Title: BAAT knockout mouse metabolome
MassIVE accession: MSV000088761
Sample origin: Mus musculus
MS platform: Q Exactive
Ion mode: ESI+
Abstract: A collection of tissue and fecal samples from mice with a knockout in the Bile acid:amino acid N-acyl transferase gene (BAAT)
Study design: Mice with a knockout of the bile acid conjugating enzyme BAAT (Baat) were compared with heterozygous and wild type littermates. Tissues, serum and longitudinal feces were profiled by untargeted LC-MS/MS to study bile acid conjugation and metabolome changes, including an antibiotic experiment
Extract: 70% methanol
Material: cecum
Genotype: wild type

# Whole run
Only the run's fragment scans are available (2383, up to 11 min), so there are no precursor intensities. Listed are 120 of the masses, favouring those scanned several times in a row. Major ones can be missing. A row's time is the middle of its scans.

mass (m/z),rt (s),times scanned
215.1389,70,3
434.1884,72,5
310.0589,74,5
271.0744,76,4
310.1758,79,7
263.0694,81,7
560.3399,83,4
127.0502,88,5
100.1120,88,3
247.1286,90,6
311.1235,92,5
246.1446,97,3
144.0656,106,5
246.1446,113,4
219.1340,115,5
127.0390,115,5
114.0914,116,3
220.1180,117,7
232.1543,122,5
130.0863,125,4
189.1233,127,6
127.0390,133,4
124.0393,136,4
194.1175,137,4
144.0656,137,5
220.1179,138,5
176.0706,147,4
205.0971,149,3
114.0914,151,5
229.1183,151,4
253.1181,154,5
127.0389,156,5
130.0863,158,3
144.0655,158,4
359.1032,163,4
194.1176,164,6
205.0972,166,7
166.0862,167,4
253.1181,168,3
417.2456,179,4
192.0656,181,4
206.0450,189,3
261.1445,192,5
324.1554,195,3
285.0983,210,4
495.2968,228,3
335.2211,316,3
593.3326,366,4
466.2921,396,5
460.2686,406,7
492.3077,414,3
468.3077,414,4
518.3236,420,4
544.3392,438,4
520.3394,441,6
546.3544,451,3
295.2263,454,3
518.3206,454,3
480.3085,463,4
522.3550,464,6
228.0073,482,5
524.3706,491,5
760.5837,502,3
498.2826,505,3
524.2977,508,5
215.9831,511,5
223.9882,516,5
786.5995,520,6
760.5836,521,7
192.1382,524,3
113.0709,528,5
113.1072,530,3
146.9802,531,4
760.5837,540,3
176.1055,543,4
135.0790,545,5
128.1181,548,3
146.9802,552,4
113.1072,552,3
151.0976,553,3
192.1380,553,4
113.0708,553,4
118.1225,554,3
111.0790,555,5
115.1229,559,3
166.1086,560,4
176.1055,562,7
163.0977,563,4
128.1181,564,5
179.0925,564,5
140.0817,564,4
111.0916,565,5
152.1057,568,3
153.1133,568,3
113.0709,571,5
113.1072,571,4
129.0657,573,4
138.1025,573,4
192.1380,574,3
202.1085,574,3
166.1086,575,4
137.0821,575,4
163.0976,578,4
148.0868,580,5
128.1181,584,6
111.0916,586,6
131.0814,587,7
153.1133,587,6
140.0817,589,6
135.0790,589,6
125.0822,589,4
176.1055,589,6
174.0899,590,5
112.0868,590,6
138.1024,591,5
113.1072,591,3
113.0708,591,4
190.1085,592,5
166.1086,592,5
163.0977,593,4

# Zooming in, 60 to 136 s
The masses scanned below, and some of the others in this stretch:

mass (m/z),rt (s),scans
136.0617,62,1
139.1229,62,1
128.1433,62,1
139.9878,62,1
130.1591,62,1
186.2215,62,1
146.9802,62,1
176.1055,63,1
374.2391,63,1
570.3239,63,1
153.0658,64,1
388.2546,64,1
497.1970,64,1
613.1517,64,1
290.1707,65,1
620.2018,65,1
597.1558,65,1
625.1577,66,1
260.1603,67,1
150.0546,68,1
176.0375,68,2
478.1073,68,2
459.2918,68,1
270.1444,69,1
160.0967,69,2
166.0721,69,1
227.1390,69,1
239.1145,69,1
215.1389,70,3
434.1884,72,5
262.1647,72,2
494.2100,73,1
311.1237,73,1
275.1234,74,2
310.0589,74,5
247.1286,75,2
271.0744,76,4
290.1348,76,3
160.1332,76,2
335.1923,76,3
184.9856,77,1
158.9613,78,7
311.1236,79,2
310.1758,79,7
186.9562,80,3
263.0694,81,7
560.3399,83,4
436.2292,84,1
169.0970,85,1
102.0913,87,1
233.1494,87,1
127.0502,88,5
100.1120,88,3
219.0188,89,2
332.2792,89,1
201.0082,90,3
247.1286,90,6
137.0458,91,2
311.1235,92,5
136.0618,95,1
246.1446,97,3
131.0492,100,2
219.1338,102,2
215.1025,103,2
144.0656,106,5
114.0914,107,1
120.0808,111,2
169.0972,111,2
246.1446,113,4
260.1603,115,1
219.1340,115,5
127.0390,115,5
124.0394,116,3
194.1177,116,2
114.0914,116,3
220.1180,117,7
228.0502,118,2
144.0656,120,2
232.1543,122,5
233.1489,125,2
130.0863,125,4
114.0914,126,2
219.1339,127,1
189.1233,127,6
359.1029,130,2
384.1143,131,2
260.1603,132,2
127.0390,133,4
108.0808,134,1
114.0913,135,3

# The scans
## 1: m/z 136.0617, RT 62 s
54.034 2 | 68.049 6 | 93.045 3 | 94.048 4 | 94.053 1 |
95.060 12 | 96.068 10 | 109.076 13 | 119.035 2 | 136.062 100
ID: Ion formula C5H6N5+; adduct and structure open.

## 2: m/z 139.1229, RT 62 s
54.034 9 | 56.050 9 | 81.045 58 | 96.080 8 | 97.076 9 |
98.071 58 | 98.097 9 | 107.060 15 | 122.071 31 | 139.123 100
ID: C8H15N2+; most likely C8H14N2 as [M+H]+. No structure assigned. This scan alone may not settle the call.
Peak formulas, by exact mass: m/z 54.034 C3H4N+ | m/z 56.050 C3H6N+ | m/z 81.045 C4H5N2+ | m/z 96.080 C6H10N+ | m/z 97.076 C5H9N2+ | m/z 98.097 C6H12N+ | m/z 139.123 precursor

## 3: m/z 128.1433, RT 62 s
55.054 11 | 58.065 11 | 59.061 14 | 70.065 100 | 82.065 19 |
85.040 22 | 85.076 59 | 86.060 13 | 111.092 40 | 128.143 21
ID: C8H18N+; most likely C8H17N as [M+H]+. No structure assigned.

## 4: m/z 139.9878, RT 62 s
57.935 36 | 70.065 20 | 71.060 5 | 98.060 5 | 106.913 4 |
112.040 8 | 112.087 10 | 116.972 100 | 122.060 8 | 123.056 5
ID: Likely inorganic or metal-containing ion.

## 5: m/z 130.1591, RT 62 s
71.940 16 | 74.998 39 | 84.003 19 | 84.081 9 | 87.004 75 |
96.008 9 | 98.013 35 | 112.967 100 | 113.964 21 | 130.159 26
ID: Ion formula probably C8H20N+. This scan alone may not settle the call. Some main peaks are unassigned, so the spectrum may be mixed.

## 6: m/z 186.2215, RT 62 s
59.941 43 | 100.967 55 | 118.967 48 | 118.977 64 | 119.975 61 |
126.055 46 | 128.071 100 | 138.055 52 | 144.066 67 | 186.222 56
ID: Ion formula probably C12H28N+. Some main peaks are unassigned, so the spectrum may be mixed.

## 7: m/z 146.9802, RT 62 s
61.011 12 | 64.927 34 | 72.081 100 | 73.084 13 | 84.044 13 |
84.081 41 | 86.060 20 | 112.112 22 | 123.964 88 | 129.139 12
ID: Likely inorganic or metal-containing ion. This scan alone may not settle the call.

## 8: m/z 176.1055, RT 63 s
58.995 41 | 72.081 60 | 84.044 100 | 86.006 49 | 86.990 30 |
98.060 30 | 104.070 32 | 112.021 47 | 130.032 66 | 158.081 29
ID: C11H14NO+; most likely C11H13NO as [M+H]+. No structure assigned. Some main peaks are unassigned, so the spectrum may be mixed.

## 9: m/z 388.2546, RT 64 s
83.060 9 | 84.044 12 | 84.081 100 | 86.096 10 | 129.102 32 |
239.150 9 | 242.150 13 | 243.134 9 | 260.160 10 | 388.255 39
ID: [M+H]+ of C17H33N5O5; a weak lead is Lys-Gln-Ile, CCC(C)C(NC(=O)C(CCC(N)=O)NC(=O)C(N)CCCCN)C(=O)O or something close to it. This scan alone may not settle the call.
Peak formulas, by exact mass: m/z 83.060 C4H7N2+ | m/z 84.044 C4H6NO+ | m/z 84.081 C5H10N+ | m/z 86.096 C5H12N+ | m/z 129.102 C6H13N2O+ | m/z 239.150 C11H19N4O2+ | m/z 242.150 C11H20N3O3+ | m/z 243.134 C11H19N2O4+ | m/z 260.160 C11H22N3O4+ | m/z 388.255 precursor

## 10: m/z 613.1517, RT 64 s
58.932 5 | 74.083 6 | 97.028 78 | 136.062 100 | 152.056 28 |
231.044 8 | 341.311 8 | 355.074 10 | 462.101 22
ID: C20H26N10O11P+; most likely C20H25N10O11P as [M+H]+. No structure assigned. Class: Purine nucleotides.
Ranked candidates for C20H25N10O11P [M+H]+: Nc1nc2c(ncn2C2OC(CO)C(OP(=O)(O)OCC3OC(n4cnc5c(N)ncnc54)C(O)C3O)C2O)c(=O)[nH]1 (0.14) | Nc1nc2c(ncn2C2OC(CO)C(O)C2OP(=O)(O)OCC2OC(n3cnc4c(N)ncnc43)C(O)C2O)c(=O)[nH]1 (0.10) | Nc1nc2c(ncn2C2OC(COP(=O)(O)OC3C(CO)OC(n4cnc5c(N)ncnc54)C3O)C(O)C2O)c(=O)[nH]1 (0.08) | none of these (0.68)
Peak formulas, by exact mass: m/z 97.028 C5H5O2+ | m/z 136.062 C5H6N5+ | m/z 152.056 C5H6N5O+

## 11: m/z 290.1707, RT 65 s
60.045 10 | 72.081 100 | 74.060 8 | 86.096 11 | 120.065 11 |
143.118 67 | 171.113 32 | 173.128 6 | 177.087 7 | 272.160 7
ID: [M+H]+ of C12H23N3O5; a weak lead is Val-Ala-Thr, CC(NC(=O)C(N)C(C)C)C(=O)NC(C(=O)O)C(C)O or something close to it.
Peak formulas, by exact mass: m/z 60.045 C2H6NO+ | m/z 72.081 C4H10N+ | m/z 74.060 C3H8NO+ | m/z 86.096 C5H12N+ | m/z 120.065 C4H10NO3+ | m/z 143.118 C7H15N2O+ | m/z 171.113 C8H15N2O2+ | m/z 173.128 C8H17N2O2+ | m/z 177.087 C6H13N2O4+ | m/z 272.160 C12H22N3O4+

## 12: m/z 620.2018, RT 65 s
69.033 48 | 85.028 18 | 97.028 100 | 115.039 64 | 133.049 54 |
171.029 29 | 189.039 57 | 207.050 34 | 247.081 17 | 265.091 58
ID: C22H38NO19+; most likely C22H34O19 as [M+NH4]+. No structure assigned. Class: Organooxygen compounds.
Ranked candidates for C22H34O19 [M+NH4]+: Ribocitrin, O=C(O)CCC(CC(=O)O)(OC1OC(CO)C(OC2OC(CO)C(O)C2OC2OC(CO)C(O)C2O)C1O)C(=O)O (0.43) | O=C(O)CCC(CC(=O)O)(OC1OC(CO)C(OC2OC(CO)C(O)C2O)C1OC1OC(CO)C(O)C1O)C(=O)O (0.11) | none of these (0.46)
Peak formulas, by exact mass: m/z 69.033 C4H5O+ | m/z 85.028 C4H5O2+ | m/z 97.028 C5H5O2+ | m/z 115.039 C5H7O3+ | m/z 133.049 C5H9O4+ | m/z 171.029 C7H7O5+ | m/z 189.039 C7H9O6+ | m/z 207.050 C7H11O7+ | m/z 247.081 C10H15O7+ | m/z 265.091 C10H17O8+

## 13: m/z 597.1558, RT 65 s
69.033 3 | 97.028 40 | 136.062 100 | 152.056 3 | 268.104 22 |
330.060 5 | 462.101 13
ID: [M+H]+ of C20H25N10O10P; a weak lead is Nc1ncnc2c1ncn2C1OC(COP(=O)(O)OC2C(CO)OC(n3cnc4c(N)ncnc43)C2O)C(O)C1O or something close to it.
Ranked candidates for C20H25N10O10P [M+H]+: Nc1ncnc2c1ncn2C1OC(COP(=O)(O)OC2C(CO)OC(n3cnc4c(N)ncnc43)C2O)C(O)C1O (0.32) | Nc1ncnc2c1ncn2C1OC(COP(=O)(O)OC2C(O)C(CO)OC2n2cnc3c(N)ncnc32)C(O)C1O (0.10) | Nc1ncnc2c1ncn2C1OC(COP(=O)(O)OCC2OC(n3cnc4c(N)ncnc43)C(O)C2O)C(O)C1O (0.04) | COC1OC(n2cnc3c(N)ncnc32)C(O)C1OP(=O)(O)OCC1OC(n2cnc3c(N)ncnc32)C(O)C1O (0.04) | none of these (0.50)
Peak formulas, by exact mass: m/z 97.028 C5H5O2+ | m/z 136.062 C5H6N5+ | m/z 268.104 C10H14N5O4+

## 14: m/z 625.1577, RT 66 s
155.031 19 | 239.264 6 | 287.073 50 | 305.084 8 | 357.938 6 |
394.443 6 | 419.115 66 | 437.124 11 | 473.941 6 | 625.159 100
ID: Comes out with scan 12, and together they fit one molecule, C22H34O19, as [M+NH4]+ there and [M+Na]+ here. The ion is then C22H34NaO19+.
Ranked candidates for C22H34O19 [M+Na]+: Ribocitrin, O=C(O)CCC(CC(=O)O)(OC1OC(CO)C(OC2OC(CO)C(O)C2OC2OC(CO)C(O)C2O)C1O)C(=O)O (0.46) | O=C(O)CCC(CC(=O)O)(OC1OC(CO)C(OC2OC(CO)C(O)C2O)C1OC1OC(CO)C(O)C1O)C(=O)O (0.18) | none of these (0.36)
Peak formulas, by exact mass: m/z 155.031 C5H8NaO4+ | m/z 287.073 C10H16NaO8+ | m/z 305.084 C10H18NaO9+ | m/z 419.115 C15H24NaO12+ | m/z 437.124 C15H26NaO13+ | m/z 625.159 precursor

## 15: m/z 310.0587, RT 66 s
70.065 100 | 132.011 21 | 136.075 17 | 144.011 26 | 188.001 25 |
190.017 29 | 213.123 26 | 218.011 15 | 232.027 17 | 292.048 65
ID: C10H16NO8S+; most likely C10H15NO8S as [M+H]+. No structure assigned. This scan alone may not settle the call.
Peak formulas, by exact mass: m/z 70.065 C4H8N+ | m/z 132.011 C4H6NO2S+ | m/z 136.075 C8H10NO+ | m/z 144.011 C5H6NO2S+ | m/z 188.001 C6H6NO4S+ | m/z 190.017 C6H8NO4S+ | m/z 218.011 C7H8NO5S+ | m/z 232.027 C8H10NO5S+ | m/z 292.048 C10H14NO7S+

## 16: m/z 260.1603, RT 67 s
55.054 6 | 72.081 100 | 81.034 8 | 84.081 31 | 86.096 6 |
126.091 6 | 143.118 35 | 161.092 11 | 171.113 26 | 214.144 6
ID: [M+H]+ of C11H21N3O4; a weak lead is Val-Ala-Ala, CC(NC(=O)C(C)NC(=O)C(N)C(C)C)C(=O)O or something close to it.
Peak formulas, by exact mass: m/z 55.054 C4H7+ | m/z 72.081 C4H10N+ | m/z 81.034 C5H5O+ | m/z 84.081 C5H10N+ | m/z 86.096 C5H12N+ | m/z 126.091 C7H12NO+ | m/z 143.118 C7H15N2O+ | m/z 161.092 C6H13N2O3+ | m/z 171.113 C8H15N2O2+

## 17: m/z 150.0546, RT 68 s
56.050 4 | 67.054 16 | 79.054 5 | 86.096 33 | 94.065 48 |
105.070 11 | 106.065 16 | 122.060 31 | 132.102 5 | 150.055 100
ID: Likely Pyridoxal, Cc1ncc(CO)c(C=O)c1O (C8H9NO3, [M+H-H2O]+). Class: Pyridines and derivatives.
Ranked candidates for C8H9NO3 [M+H-H2O]+: Pyridoxal, Cc1ncc(CO)c(C=O)c1O (0.73) | none of these (0.27)
Peak formulas, by exact mass: m/z 67.054 C5H7+ | m/z 79.054 C6H7+ | m/z 94.065 C6H8N+ | m/z 106.065 C7H8N+ | m/z 122.060 C7H8NO+ | m/z 150.055 precursor

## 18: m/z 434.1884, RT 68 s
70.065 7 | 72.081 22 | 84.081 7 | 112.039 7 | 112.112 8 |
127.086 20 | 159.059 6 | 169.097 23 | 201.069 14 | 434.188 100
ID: C17H32N5O4S2+; most likely C17H31N5O4S2 as [M+H]+. No structure assigned. Class: Carboxylic acids and derivatives.
Peak formulas, by exact mass: m/z 70.065 C4H8N+ | m/z 72.081 C4H10N+ | m/z 84.081 C5H10N+ | m/z 112.039 C5H6NO2+ | m/z 112.112 C7H14N+ | m/z 127.086 C6H11N2O+ | m/z 159.059 C6H11N2OS+ | m/z 169.097 C8H13N2O2+ | m/z 434.188 precursor

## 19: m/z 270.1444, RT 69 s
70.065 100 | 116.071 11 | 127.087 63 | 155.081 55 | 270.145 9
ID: Likely Gly-Pro-Pro, NCC(=O)N1CCCC1C(=O)N1CCCC1C(=O)O or a close isomer (C12H19N3O4, [M+H]+). Class: Polypeptides.
Peak formulas, by exact mass: m/z 70.065 C4H8N+ | m/z 116.071 C5H10NO2+ | m/z 127.087 C6H11N2O+ | m/z 155.081 C7H11N2O2+ | m/z 270.145 precursor

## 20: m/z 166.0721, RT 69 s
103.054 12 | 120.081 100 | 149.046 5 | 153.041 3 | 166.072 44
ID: Ion formula probably C6H8N5O+. Some main peaks are unassigned, so the spectrum may be mixed.

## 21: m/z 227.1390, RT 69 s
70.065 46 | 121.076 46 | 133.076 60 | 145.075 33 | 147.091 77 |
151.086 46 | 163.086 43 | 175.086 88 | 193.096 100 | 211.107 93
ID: Ion formula probably C11H19N2O3+.
Peak formulas, by exact mass: m/z 70.065 C4H8N+ | m/z 121.076 C7H9N2+ | m/z 133.076 C8H9N2+ | m/z 145.075 C9H9N2+ | m/z 147.091 C9H11N2+ | m/z 151.086 C8H11N2O+ | m/z 163.086 C9H11N2O+ | m/z 175.086 C10H11N2O+ | m/z 193.096 C10H13N2O2+ | m/z 211.107 C10H15N2O3+

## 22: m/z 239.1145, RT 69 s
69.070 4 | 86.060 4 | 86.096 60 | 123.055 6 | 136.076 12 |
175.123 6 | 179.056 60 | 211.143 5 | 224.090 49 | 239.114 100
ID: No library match. Formula candidates: C10H15N4O3+ 0.16. Small ions: 136.076 C8H10NO+, 123.055 C6H7N2O+, 86.096 C5H12N+, 86.060 C4H8NO+, 69.070 C5H9+.

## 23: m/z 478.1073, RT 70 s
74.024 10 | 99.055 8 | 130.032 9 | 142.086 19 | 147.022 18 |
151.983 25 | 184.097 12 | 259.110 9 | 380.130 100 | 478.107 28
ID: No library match. No confident formula. Precursor loses H3PO4 to 380.130. Small ions: 142.086 C7H12NO2+, 99.055 C4H7N2O+, 74.024 C2H4NO2+.

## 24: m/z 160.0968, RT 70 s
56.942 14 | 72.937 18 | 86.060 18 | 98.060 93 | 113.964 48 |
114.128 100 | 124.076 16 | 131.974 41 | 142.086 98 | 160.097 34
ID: C7H14NO3+; most likely C7H13NO3 as [M+H]+. No structure assigned.
Ranked candidates for C7H13NO3 [M+H]+: 1-(2,3-dihydroxypropyl)pyrrolidin-2-one, O=C1CCCN1CC(O)CO (in silico) (0.12) | none of these (0.88)
Peak formulas, by exact mass: m/z 86.060 C4H8NO+ | m/z 98.060 C5H8NO+ | m/z 124.076 C7H10NO+ | m/z 142.086 C7H12NO2+ | m/z 160.097 precursor

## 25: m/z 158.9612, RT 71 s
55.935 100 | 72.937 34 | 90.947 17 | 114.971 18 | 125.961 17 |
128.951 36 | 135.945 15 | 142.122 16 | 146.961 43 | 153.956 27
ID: Likely inorganic or metal-containing ion.

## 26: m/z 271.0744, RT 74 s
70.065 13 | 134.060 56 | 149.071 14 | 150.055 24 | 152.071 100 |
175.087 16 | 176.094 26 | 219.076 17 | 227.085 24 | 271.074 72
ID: Tentatively Cc1ncc(CO)c(C2NC(C(=O)O)CS2)c1O (C11H14N2O4S, [M+H]+). Class: Carboxylic acids and derivatives.
Ranked candidates for C11H14N2O4S [M+H]+: Cc1ncc(CO)c(C2NC(C(=O)O)CS2)c1O (0.55) | Cc1ncc(CO)c(C=NC(CS)C(=O)O)c1O (in silico) (0.07) | none of these (0.38)
Peak formulas, by exact mass: m/z 70.065 C4H8N+ | m/z 134.060 C8H8NO+ | m/z 149.071 C8H9N2O+ | m/z 150.055 C8H8NO2+ | m/z 152.071 C8H10NO2+ | m/z 175.087 C10H11N2O+ | m/z 176.094 C10H12N2O+• | m/z 219.076 C11H11N2O3+ | m/z 227.085 C10H15N2O2S+ | m/z 271.074 precursor

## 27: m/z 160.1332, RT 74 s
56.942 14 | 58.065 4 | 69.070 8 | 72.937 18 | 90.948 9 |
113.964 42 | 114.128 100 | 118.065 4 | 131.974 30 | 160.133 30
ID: Ion formula C8H18NO2+; adduct and structure open.

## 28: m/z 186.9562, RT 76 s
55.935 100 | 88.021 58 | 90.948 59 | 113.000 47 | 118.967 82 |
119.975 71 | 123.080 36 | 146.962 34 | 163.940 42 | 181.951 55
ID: Likely inorganic or metal-containing ion.

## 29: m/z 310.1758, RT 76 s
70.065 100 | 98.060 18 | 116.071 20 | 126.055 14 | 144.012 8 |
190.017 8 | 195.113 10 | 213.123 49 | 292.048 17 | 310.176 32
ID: Likely Pro-Pro-Pro, O=C(O)C1CCCN1C(=O)C1CCCN1C(=O)C1CCCN1 or a close isomer (C15H23N3O4, [M+H]+). Class: Polypeptides.
Peak formulas, by exact mass: m/z 70.065 C4H8N+ | m/z 98.060 C5H8NO+ | m/z 116.071 C5H10NO2+ | m/z 126.055 C6H8NO2+ | m/z 195.113 C10H15N2O2+ | m/z 213.123 C10H17N2O3+ | m/z 310.176 precursor

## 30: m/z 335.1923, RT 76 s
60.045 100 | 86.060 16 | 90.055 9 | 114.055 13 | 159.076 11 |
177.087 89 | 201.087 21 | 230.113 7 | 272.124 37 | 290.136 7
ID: C13H27N4O6+; most likely C13H23N3O6 as [M+NH4]+. No structure assigned.
Peak formulas, by exact mass: m/z 60.045 C2H6NO+ | m/z 86.060 C4H8NO+ | m/z 90.055 C3H8NO2+ | m/z 114.055 C5H8NO2+ | m/z 159.076 C6H11N2O3+ | m/z 177.087 C6H13N2O4+ | m/z 201.087 C8H13N2O4+ | m/z 230.113 C9H16N3O4+ | m/z 272.124 C11H18N3O5+

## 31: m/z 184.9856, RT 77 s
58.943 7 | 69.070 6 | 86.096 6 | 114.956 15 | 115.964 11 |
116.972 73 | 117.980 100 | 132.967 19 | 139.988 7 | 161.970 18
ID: Likely inorganic or metal-containing ion.

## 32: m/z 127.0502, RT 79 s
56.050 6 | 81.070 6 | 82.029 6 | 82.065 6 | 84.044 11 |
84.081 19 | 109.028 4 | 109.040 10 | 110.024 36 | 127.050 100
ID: Likely Thymine, Cc1cnc(O)nc1O (C5H6N2O2, [M+H]+).
Ranked candidates for C5H6N2O2 [M+H]+: Thymine, Cc1cnc(O)nc1O (0.87) | none of these (0.13)
Peak formulas, by exact mass: m/z 56.050 C3H6N+ | m/z 82.029 C4H4NO+ | m/z 84.044 C4H6NO+ | m/z 109.040 C5H5N2O+ | m/z 110.024 C5H4NO2+ | m/z 127.050 precursor

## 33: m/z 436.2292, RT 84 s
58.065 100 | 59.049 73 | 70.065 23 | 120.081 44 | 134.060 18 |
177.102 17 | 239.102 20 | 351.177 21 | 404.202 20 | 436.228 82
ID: C19H30N7O5+; most likely C19H29N7O5 as [M+H]+. No structure assigned. Class: Polypeptides. This scan alone may not settle the call.
Ranked candidates for C19H29N7O5 [M+H]+: N=C(N)NCCCC(NC(=O)CNC(=O)C(Cc1ccccc1)NC(=O)CN)C(=O)O (in silico) (0.10) | none of these (0.90)
Peak formulas, by exact mass: m/z 58.065 C3H8N+ | m/z 59.049 C3H7O+ | m/z 70.065 C4H8N+ | m/z 120.081 C8H10N+ | m/z 134.060 C8H8NO+ | m/z 177.102 C10H13N2O+ | m/z 239.102 C11H15N2O4+ | m/z 351.177 C15H23N6O4+ | m/z 436.228 precursor

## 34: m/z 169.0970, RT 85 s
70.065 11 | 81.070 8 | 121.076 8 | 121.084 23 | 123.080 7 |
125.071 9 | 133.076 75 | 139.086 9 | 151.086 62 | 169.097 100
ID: C8H13N2O2+; most likely C8H12N2O2 as [M+H]+. No structure assigned.
Ranked candidates for C8H12N2O2 [M+H]+: 2-[5-(2-hydroxyethyl)pyrazin-2-yl]ethanol, OCCc1cnc(CCO)cn1 (0.44) | 2-[3-(2-hydroxyethyl)pyrazin-2-yl]ethanol, OCCc1nccnc1CCO (0.04) | none of these (0.52)
Peak formulas, by exact mass: m/z 70.065 C4H8N+ | m/z 81.070 C6H9+ | m/z 121.076 C7H9N2+ | m/z 125.071 C6H9N2O+ | m/z 133.076 C8H9N2+ | m/z 139.086 C7H11N2O+ | m/z 151.086 C8H11N2O+ | m/z 169.097 precursor

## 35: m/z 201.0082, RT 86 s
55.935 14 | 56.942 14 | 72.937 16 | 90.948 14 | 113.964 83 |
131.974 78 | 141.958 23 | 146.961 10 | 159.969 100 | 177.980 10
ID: Likely inorganic or metal-containing ion.

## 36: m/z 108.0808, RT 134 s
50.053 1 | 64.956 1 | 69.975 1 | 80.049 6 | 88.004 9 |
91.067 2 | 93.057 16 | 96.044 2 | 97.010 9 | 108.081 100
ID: C7H10N+; most likely C7H9N as [M+H]+. No structure assigned. Class: Benzene and substituted derivatives. This scan alone may not settle the call.
Ranked candidates for C7H9N [M+H]+: o-Toluidine, Cc1ccccc1N (0.15) | 4-Methylaniline, Cc1ccc(N)cc1 (0.12) | none of these (0.73)
Peak formulas, by exact mass: m/z 80.049 C5H6N+ | m/z 93.057 C6H7N+• | m/z 108.081 precursor

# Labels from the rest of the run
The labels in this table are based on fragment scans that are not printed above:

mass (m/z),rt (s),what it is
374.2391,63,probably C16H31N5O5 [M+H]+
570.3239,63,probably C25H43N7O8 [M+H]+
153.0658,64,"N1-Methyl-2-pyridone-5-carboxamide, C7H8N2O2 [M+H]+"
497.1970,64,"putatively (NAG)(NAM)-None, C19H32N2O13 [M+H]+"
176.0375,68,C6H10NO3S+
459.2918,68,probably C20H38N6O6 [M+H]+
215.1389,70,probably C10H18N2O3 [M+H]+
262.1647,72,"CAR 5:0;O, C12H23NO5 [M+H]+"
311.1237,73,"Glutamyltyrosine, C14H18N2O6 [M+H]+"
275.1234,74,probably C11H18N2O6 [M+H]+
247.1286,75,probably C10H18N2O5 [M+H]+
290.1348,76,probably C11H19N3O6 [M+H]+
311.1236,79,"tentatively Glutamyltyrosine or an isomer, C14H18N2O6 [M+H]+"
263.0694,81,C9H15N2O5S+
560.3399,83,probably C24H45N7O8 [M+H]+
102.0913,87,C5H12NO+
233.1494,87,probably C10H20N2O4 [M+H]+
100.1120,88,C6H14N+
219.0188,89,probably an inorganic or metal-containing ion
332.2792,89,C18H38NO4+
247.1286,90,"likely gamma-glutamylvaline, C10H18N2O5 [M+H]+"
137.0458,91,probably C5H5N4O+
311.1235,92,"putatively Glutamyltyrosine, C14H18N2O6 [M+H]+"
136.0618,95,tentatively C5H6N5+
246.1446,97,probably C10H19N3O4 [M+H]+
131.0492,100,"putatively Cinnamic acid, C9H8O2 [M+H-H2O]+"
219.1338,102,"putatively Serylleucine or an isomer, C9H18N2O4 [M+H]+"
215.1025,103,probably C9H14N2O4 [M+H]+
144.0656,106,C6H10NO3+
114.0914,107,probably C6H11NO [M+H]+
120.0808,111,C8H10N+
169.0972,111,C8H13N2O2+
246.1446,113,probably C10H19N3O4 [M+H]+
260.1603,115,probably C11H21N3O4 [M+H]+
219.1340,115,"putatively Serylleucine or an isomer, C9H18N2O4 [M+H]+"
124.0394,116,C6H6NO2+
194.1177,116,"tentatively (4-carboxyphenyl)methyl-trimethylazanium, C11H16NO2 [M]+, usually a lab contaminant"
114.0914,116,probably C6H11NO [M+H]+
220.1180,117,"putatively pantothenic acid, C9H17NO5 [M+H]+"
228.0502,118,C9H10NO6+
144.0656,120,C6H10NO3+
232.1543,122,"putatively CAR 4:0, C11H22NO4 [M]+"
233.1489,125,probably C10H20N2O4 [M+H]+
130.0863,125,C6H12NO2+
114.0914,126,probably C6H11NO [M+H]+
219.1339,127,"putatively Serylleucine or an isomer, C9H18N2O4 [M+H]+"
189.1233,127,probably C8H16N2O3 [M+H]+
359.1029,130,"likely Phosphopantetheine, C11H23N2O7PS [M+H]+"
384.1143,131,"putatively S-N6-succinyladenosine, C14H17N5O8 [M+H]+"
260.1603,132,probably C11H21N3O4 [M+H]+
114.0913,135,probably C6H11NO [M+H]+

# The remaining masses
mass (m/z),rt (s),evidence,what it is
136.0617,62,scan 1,probably C5H6N5+
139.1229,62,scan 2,probably C8H14N2 [M+H]+
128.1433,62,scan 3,probably C8H17N [M+H]+
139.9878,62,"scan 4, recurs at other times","probably an inorganic or metal-containing ion (perhaps background, or a peak's tail)"
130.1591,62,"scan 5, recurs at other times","tentatively C8H20N+ (the spectrum may be mixed) (perhaps background, or a peak's tail)"
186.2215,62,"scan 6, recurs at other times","tentatively C12H28N+ (the spectrum may be mixed) (perhaps background, or a peak's tail)"
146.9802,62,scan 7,probably an inorganic or metal-containing ion
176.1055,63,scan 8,probably C11H13NO [M+H]+ (the spectrum may be mixed)
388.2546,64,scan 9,"tentatively Lys-Gln-Ile or an isomer, C17H33N5O5 [M+H]+"
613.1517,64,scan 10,probably C20H25N10O11P [M+H]+
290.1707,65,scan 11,"tentatively Val-Ala-Thr or an isomer, C12H23N3O5 [M+H]+"
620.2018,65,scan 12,probably C22H34O19 [M+NH4]+
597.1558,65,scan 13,"tentatively Nc1ncnc2c1ncn2C1OC(COP(=O)(O)OC2C(CO)OC(n3cnc4c(N)ncnc43)C2O)C(O)C1O or an isomer, C20H25N10O10P [M+H]+"
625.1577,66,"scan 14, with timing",probably [M+Na]+ of the molecule that gives 620.2018 (C22H34O19)
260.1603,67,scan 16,"tentatively Val-Ala-Ala or an isomer, C11H21N3O4 [M+H]+"
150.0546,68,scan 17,"likely Pyridoxal, C8H9NO3 [M+H-H2O]+"
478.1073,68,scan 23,unlabelled
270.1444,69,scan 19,"likely Gly-Pro-Pro or an isomer, C12H19N3O4 [M+H]+"
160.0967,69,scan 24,probably C7H13NO3 [M+H]+
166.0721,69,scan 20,tentatively C6H8N5O+ (the spectrum may be mixed)
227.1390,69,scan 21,tentatively C11H19N2O3+
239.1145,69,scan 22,unlabelled
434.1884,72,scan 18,probably C17H31N5O4S2 [M+H]+
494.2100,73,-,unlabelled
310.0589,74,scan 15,probably C10H15NO8S [M+H]+
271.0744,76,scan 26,"tentatively Cc1ncc(CO)c(C2NC(C(=O)O)CS2)c1O, C11H14N2O4S [M+H]+"
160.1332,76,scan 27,probably C8H18NO2+
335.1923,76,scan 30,probably C13H23N3O6 [M+NH4]+
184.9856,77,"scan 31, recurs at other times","probably an inorganic or metal-containing ion (perhaps background, or a peak's tail)"
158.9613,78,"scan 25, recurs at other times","probably an inorganic or metal-containing ion (perhaps background, or a peak's tail)"
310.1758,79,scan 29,"likely Pro-Pro-Pro or an isomer, C15H23N3O4 [M+H]+"
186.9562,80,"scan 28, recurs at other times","probably an inorganic or metal-containing ion (perhaps background, or a peak's tail)"
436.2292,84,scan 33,probably C19H29N7O5 [M+H]+
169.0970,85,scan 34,probably C8H12N2O2 [M+H]+
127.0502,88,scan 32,"likely Thymine, C5H6N2O2 [M+H]+"
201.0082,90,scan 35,probably an inorganic or metal-containing ion
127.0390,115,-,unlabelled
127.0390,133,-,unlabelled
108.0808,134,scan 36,probably C7H9N [M+H]+

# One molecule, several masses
- At 65 s, 2 masses probably come from one molecule, C22H34O19: 620.2018 [M+NH4]+ and 625.1577 [M+Na]+.